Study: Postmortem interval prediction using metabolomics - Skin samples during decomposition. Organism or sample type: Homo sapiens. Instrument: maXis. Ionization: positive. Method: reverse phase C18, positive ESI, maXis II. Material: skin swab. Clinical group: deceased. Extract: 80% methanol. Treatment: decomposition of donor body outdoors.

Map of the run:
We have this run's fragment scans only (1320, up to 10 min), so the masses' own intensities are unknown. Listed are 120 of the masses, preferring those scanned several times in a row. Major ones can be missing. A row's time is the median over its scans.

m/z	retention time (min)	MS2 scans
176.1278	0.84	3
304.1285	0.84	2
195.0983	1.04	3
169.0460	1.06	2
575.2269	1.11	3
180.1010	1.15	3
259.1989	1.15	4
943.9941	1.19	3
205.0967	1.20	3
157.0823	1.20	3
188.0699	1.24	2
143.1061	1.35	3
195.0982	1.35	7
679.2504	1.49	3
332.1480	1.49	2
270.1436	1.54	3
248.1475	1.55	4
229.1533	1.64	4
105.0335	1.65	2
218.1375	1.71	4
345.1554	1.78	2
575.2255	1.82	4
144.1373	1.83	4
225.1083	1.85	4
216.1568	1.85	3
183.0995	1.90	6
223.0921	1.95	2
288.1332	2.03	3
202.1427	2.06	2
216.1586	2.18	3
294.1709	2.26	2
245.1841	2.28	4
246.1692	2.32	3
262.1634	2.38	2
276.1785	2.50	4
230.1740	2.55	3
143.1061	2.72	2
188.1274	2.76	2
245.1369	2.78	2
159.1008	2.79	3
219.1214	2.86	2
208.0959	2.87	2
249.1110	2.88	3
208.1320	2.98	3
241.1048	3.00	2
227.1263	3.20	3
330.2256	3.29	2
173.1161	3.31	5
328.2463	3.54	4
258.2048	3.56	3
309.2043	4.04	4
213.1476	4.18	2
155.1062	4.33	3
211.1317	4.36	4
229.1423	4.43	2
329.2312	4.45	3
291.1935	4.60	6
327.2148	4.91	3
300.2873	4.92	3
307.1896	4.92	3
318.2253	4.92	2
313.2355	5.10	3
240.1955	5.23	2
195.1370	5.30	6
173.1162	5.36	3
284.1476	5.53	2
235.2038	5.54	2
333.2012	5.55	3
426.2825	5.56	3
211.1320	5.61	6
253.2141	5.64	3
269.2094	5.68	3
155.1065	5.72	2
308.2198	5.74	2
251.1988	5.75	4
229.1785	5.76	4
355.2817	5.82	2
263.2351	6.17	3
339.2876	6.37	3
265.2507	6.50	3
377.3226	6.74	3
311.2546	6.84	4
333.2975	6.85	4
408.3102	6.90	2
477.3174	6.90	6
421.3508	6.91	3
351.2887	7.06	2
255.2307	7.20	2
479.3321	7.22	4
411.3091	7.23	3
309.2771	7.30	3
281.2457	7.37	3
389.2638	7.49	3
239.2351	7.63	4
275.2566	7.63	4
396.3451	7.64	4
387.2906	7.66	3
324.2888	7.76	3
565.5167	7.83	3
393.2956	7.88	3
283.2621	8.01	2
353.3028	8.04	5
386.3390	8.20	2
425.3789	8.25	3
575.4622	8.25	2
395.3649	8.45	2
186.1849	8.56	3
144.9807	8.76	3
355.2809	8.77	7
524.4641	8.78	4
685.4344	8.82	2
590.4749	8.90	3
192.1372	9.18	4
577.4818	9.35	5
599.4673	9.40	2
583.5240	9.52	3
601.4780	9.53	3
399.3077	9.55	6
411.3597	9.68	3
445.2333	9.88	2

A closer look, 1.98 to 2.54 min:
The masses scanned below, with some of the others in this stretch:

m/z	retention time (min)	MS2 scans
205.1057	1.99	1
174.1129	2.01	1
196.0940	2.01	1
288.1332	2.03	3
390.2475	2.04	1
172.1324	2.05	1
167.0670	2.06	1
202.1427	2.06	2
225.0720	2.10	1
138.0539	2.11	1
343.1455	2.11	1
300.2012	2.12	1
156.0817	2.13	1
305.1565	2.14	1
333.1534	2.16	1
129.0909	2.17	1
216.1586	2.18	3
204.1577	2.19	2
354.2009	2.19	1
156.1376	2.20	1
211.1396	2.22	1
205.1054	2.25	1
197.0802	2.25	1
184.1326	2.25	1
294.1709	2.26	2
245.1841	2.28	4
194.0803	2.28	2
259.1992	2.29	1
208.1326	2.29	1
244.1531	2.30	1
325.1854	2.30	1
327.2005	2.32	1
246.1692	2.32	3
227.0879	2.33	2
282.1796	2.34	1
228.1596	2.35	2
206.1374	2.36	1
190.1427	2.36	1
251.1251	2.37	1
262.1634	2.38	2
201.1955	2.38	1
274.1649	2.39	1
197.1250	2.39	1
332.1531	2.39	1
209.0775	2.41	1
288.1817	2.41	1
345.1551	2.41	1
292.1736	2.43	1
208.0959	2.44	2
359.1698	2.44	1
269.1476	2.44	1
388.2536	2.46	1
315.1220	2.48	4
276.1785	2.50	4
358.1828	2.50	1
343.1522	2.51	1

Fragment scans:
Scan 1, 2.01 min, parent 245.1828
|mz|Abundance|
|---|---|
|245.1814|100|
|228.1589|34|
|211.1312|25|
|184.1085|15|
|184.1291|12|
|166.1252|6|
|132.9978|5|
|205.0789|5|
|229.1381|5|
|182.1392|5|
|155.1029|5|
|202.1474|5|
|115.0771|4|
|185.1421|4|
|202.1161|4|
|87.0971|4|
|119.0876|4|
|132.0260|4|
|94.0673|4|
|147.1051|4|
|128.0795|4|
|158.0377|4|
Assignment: Neutral losses: NH3 to 228.1589. Candidate ion formulas, none certain: C12H25N2O3+ 0.30.

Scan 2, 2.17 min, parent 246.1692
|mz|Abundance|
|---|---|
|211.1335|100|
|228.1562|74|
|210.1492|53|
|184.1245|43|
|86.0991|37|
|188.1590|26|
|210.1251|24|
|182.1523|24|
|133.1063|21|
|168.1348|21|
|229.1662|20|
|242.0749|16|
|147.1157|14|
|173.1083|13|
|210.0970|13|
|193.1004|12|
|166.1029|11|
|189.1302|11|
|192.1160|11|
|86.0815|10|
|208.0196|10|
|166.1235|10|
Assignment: Tentative composition C12H24NO4+.

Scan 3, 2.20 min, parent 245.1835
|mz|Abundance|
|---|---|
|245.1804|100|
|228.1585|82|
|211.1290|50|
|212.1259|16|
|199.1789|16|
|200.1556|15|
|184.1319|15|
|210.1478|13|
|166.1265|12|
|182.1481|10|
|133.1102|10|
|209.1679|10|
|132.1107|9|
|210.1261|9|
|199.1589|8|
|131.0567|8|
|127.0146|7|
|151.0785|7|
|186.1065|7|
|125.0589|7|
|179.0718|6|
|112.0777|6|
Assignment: Neutral losses: NH3 to 228.1585, H2O + NH3 to 210.1478, CH2O2 to 199.1789.

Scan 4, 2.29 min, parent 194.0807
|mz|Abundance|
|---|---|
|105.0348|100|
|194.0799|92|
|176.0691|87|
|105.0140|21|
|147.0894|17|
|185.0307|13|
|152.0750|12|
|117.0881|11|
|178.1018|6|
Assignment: Tentatively Betamipron, O=C(O)CCNC(=O)c1ccccc1 (C10H11NO3, [M+H]+). Class: Benzene and substituted derivatives.
Fragment ions: 105.0348 = C7H5O+ (C3H7NO2 lost) | 176.0691 = C10H10NO2+ (H2O lost) | 194.0799 = precursor
Structure candidates for C10H11NO3 [M+H]+, most likely first: Betamipron, O=C(O)CCNC(=O)c1ccccc1, p=0.62 | other, p=0.38

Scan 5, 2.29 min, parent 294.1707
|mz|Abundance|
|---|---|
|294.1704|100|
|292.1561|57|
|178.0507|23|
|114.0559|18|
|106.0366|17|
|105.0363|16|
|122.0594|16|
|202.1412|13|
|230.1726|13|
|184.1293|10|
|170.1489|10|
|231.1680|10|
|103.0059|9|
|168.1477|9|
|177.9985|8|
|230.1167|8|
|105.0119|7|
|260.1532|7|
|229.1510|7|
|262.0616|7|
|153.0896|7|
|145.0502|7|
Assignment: Low-mass fragments fit 114.0559 C5H8NO2+. Candidate ion formulas, none certain: C16H24NO4+ 0.27.

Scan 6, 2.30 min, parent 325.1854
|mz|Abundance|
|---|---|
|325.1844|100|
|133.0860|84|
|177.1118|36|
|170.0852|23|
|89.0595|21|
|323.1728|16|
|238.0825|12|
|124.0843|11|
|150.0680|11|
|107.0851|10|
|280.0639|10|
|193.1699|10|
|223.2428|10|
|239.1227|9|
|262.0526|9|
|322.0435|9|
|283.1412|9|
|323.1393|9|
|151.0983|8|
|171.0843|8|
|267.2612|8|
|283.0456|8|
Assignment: Ion C15H25N4O4+, likely [M+H]+ of C15H24N4O4; structure open. Class: Carboxylic acids and derivatives. This scan alone may not settle the call.
Fragment ions: 107.0851 = C8H11+ | 193.1699 = C12H21N2+ | 238.0825 = C10H12N3O4+ (C5H13N lost) | 283.1412 = C12H19N4O4+ (C3H6 lost) | 325.1844 = precursor

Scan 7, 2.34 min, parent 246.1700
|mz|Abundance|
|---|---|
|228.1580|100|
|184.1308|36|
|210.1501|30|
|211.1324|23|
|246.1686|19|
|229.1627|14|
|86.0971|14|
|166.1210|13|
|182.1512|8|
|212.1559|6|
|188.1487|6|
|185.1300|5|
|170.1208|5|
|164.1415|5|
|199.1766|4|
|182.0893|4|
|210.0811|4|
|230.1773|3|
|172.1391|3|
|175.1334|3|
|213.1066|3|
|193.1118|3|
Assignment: Ion formula C12H24NO4+; adduct and structure open.
Fragment ions: 86.0971 = C5H12N+ | 166.1210 = C10H16NO+ | 210.1501 = C12H20NO2+ (2 H2O lost) | 211.1324 = C12H19O3+ (H2O + NH3 lost) | 228.1580 = C12H22NO3+ (H2O lost) | 246.1686 = precursor

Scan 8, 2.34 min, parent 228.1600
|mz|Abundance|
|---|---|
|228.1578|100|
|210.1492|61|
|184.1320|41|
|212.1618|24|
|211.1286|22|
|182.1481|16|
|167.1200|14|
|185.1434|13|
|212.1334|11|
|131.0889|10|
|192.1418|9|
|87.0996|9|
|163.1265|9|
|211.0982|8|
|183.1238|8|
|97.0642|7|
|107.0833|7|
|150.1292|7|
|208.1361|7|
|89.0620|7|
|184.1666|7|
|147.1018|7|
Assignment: Tentative composition C12H22NO3+.

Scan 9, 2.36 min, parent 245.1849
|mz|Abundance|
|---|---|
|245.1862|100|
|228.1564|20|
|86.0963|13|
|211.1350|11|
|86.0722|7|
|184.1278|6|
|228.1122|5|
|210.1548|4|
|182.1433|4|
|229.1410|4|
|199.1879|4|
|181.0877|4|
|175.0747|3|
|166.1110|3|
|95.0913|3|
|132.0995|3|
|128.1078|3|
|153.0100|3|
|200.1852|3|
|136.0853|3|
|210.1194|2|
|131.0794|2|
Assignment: Tentative composition C12H25N2O3+. This scan alone may not settle the call.

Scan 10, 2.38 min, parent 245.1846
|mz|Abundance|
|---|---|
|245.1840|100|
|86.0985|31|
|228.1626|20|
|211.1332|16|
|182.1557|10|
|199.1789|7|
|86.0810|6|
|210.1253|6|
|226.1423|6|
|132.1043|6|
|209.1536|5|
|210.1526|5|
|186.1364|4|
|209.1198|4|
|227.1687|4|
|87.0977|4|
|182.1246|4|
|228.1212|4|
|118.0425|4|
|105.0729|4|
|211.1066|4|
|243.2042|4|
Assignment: Tentative composition C12H25N2O3+.

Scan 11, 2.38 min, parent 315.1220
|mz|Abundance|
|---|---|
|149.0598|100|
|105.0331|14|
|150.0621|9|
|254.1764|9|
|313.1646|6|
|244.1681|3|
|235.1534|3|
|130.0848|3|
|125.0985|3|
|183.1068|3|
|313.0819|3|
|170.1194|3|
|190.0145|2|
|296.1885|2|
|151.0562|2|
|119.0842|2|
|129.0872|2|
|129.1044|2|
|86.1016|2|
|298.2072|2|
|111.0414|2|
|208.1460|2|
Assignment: [M+H]+ of C18H18O5, probably Diethylene glycol dibenzoate, O=C(OCCOCCOC(=O)c1ccccc1)c1ccccc1. This scan alone may not settle the call.
Fragment ions: 105.0331 = C7H5O+ benzoyl | 149.0598 = C9H9O2+ (piece *CCOC(=O)c1ccccc1)
Structure candidates for C18H18O5 [M+H]+, most likely first: Diethylene glycol dibenzoate, O=C(OCCOCCOC(=O)c1ccccc1)c1ccccc1, p=0.85 | other, p=0.15

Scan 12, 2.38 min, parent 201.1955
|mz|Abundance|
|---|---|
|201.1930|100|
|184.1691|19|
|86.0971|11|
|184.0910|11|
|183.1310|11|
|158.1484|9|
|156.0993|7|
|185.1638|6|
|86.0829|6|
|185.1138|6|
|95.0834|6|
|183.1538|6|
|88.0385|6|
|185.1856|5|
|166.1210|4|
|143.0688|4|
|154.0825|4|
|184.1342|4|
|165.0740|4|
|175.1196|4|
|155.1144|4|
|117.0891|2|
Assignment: Neutral losses: NH3 to 184.1691. Low-mass fragments fit 86.0971 C5H12N+.

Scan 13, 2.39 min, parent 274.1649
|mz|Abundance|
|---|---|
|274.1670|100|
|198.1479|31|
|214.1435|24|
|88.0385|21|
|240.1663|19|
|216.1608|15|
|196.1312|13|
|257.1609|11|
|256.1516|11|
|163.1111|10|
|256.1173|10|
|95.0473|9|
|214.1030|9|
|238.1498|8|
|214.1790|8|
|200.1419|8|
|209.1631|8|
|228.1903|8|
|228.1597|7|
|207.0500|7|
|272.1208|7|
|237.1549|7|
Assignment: Tentative composition C13H24NO5+. This scan alone may not settle the call.

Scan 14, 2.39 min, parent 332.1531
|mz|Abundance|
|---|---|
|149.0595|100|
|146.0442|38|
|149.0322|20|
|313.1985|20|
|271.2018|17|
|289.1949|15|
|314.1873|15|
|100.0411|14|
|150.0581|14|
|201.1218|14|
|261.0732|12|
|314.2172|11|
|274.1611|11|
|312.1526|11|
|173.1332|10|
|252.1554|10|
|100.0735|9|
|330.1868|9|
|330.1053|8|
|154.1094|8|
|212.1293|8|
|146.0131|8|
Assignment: Low-mass fragments fit 100.0411 C4H6NO2+.

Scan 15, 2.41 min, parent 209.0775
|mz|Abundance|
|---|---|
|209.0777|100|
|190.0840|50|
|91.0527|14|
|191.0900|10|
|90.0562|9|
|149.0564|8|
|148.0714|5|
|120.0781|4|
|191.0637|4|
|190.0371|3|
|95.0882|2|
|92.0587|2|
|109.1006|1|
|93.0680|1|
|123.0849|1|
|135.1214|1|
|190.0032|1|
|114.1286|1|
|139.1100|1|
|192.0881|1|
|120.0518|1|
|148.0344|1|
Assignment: Tentative composition C9H14NaO4+. This scan alone may not settle the call.

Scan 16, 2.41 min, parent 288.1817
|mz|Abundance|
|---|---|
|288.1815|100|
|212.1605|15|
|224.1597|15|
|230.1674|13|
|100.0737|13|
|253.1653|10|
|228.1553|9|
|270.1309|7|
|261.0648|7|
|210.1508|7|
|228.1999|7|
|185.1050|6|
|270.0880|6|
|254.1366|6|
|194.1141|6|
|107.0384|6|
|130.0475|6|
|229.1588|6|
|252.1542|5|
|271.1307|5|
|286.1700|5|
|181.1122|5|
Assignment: Tentative composition C14H26NO5+. This scan alone may not settle the call.

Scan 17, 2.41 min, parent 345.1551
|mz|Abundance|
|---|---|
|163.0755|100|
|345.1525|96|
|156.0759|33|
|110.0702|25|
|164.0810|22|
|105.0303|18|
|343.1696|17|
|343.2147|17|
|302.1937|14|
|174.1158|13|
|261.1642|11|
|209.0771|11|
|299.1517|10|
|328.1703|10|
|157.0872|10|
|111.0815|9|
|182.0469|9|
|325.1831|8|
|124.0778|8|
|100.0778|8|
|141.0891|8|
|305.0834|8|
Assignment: Ion C17H21N4O4+, likely [M+H]+ of C17H20N4O4; structure open. This scan alone may not settle the call.
Fragment ions: 105.0303 = C2H5N2O3+ | 110.0702 = C5H8N3+ | 111.0815 = C7H11O+ | 156.0759 = C6H10N3O2+ | 157.0872 = C8H13O3+ | 163.0755 = C10H11O2+ | 299.1517 = C16H19N4O2+ (CH2O2 lost) | 345.1525 = precursor
Structure candidates for C17H20N4O4 [M+H]+, most likely first: O=C(CC(=O)NC(Cc1cnc[nH]1)C(=O)O)NCCc1ccccc1 (in silico), p=0.16 | other, p=0.84

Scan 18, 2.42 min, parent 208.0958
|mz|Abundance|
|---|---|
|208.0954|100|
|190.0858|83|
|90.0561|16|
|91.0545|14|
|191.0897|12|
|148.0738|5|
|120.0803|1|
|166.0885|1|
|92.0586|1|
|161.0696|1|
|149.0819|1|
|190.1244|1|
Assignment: [M+H]+ of C11H13NO3, probably phenylacetyl-beta-alanine, O=C(O)CCNC(=O)Cc1ccccc1. Class: Carboxylic acids and derivatives.
Fragment ions: 90.0561 = C3H8NO2+ | 91.0545 = C7H7+ benzyl/tropylium | 190.0858 = C11H12NO2+ (H2O lost) | 208.0954 = precursor
Structure candidates for C11H13NO3 [M+H]+, most likely first: phenylacetyl-beta-alanine, O=C(O)CCNC(=O)Cc1ccccc1, p=0.77 | other, p=0.23

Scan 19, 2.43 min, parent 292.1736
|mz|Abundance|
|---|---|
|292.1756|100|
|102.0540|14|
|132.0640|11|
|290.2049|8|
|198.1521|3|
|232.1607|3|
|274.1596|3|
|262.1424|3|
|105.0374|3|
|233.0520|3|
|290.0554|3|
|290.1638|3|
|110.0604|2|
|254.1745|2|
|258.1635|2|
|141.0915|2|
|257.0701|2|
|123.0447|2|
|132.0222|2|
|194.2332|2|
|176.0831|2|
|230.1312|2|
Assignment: Low-mass fragments fit 132.0640 C5H10NO3+, 102.0540 C4H8NO2+.

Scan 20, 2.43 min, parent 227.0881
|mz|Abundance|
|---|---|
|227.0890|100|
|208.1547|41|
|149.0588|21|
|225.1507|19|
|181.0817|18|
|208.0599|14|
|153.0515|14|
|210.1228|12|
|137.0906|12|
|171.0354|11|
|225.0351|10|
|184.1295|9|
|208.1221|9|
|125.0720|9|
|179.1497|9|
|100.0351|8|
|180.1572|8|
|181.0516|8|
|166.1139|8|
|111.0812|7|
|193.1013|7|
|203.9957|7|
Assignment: Tentative composition C11H15O5+. This scan alone may not settle the call.

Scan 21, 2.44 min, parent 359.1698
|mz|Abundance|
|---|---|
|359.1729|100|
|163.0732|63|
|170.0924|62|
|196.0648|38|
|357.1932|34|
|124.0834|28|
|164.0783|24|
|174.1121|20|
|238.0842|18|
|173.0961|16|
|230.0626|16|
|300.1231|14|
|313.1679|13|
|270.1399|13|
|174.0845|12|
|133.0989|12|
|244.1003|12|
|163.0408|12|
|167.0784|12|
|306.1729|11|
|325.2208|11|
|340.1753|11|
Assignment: Neutral losses: CH2O2 to 313.1679.

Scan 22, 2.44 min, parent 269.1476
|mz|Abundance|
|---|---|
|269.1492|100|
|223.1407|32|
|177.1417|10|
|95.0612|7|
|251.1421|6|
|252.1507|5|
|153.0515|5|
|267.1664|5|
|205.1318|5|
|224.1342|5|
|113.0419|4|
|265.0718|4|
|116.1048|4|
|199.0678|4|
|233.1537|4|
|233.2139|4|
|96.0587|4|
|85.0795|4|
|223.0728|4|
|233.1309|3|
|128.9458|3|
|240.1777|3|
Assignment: Neutral losses: CH2O2 + H2O to 205.1318. Low-mass fragments fit 95.0612 C5H7N2+.

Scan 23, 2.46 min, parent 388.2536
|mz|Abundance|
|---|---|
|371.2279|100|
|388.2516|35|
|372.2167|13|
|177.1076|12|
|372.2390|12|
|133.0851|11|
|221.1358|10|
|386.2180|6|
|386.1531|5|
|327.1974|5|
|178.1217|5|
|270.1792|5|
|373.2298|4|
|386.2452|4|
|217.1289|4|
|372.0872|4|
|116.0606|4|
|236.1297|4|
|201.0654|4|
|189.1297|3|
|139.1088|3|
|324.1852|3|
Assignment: Tentative composition C16H38NO9+. This ion alone may not settle the call.
Fragment ions: 133.0851 = C6H13O3+ | 178.1217 = C11H16NO+ | 371.2279 = C16H35O9+ (NH3 lost) | 388.2516 = precursor

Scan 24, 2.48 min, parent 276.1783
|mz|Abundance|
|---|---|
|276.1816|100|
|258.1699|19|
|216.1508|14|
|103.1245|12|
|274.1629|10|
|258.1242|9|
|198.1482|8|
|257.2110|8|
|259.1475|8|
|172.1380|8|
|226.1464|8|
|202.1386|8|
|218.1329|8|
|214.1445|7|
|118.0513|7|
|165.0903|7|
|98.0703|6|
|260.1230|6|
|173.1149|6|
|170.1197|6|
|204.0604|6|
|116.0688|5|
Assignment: Tentative composition C13H26NO5+. This scan alone may not settle the call.

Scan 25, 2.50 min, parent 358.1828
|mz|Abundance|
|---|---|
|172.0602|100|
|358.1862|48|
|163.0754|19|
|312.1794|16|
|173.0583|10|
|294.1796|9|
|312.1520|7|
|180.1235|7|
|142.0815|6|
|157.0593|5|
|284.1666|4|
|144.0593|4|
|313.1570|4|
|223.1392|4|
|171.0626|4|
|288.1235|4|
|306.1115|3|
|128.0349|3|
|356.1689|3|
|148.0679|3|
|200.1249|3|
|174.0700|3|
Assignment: Tentative composition C17H28NO7+. This scan alone may not settle the call.
Fragment ions: 163.0754 = C10H11O2+ | 172.0602 = C7H10NO4+ | 173.0583 = C11H9O2+ | 180.1235 = C7H18NO4+ | 312.1794 = C16H26NO5+ (CH2O2 lost) | 358.1862 = precursor

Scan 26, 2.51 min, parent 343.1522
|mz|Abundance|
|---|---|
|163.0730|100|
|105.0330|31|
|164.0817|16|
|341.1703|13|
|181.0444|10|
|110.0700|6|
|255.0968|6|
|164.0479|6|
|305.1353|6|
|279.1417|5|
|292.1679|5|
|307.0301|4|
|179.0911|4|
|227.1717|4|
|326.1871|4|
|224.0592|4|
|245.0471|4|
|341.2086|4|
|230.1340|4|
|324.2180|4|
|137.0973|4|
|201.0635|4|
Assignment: Ion formula C20H23O5+; adduct and structure open. Some main peaks are unassigned, so the spectrum may be mixed.

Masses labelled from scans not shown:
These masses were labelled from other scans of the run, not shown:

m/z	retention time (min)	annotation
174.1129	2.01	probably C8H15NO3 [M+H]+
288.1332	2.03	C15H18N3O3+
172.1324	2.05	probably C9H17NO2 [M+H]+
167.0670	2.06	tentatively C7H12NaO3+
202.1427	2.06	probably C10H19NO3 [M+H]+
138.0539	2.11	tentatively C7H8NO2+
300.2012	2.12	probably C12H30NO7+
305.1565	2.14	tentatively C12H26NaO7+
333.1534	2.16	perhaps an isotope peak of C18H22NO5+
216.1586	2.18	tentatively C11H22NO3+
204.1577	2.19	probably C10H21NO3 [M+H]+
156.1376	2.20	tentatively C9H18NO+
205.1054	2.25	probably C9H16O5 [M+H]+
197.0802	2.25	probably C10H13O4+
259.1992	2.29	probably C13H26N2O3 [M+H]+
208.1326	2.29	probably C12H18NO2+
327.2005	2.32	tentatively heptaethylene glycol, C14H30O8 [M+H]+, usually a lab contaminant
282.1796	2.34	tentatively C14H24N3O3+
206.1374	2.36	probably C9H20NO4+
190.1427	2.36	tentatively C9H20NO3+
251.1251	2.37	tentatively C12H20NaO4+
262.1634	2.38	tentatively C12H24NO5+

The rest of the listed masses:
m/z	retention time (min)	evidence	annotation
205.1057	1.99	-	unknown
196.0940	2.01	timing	probably [M+Na]+ of the molecule that gives 174.1129 (C8H15NO3)
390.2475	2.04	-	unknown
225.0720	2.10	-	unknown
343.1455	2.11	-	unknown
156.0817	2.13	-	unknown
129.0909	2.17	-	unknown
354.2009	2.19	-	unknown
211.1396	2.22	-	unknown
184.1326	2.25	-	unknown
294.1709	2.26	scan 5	unknown
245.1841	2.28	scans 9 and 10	tentatively C12H25N2O3+
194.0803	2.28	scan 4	tentatively Betamipron, C10H11NO3 [M+H]+
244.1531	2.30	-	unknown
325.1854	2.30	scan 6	probably C15H24N4O4 [M+H]+
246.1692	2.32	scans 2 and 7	tentatively C12H24NO4+
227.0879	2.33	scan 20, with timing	tentatively C11H15O5+, though it may just be [M+Na]+ of the molecule that gives 205.1054 (C9H16O5)
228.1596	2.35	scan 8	tentatively C12H22NO3+
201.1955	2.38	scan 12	unknown
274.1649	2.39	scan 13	tentatively C13H24NO5+
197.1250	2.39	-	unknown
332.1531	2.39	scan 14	unknown
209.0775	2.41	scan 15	tentatively C9H14NaO4+
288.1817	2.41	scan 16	tentatively C14H26NO5+
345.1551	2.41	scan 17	probably C17H20N4O4 [M+H]+
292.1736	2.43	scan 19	unknown
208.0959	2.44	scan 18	likely phenylacetyl-beta-alanine, C11H13NO3 [M+H]+
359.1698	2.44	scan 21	unknown
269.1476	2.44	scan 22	unknown
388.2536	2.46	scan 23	tentatively C16H38NO9+
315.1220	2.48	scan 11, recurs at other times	likely Diethylene glycol dibenzoate, C18H18O5 [M+H]+, usually a lab contaminant (perhaps background, or a peak's tail)
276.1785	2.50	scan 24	tentatively C13H26NO5+
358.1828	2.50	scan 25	tentatively C17H28NO7+
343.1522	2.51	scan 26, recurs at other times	probably C20H23O5+ (the spectrum may be mixed) (perhaps background, or a peak's tail)

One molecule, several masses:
- At 2.01 min, 2 masses probably come from one molecule, C8H15NO3: 174.1129 [M+H]+ and 196.0940 [M+Na]+.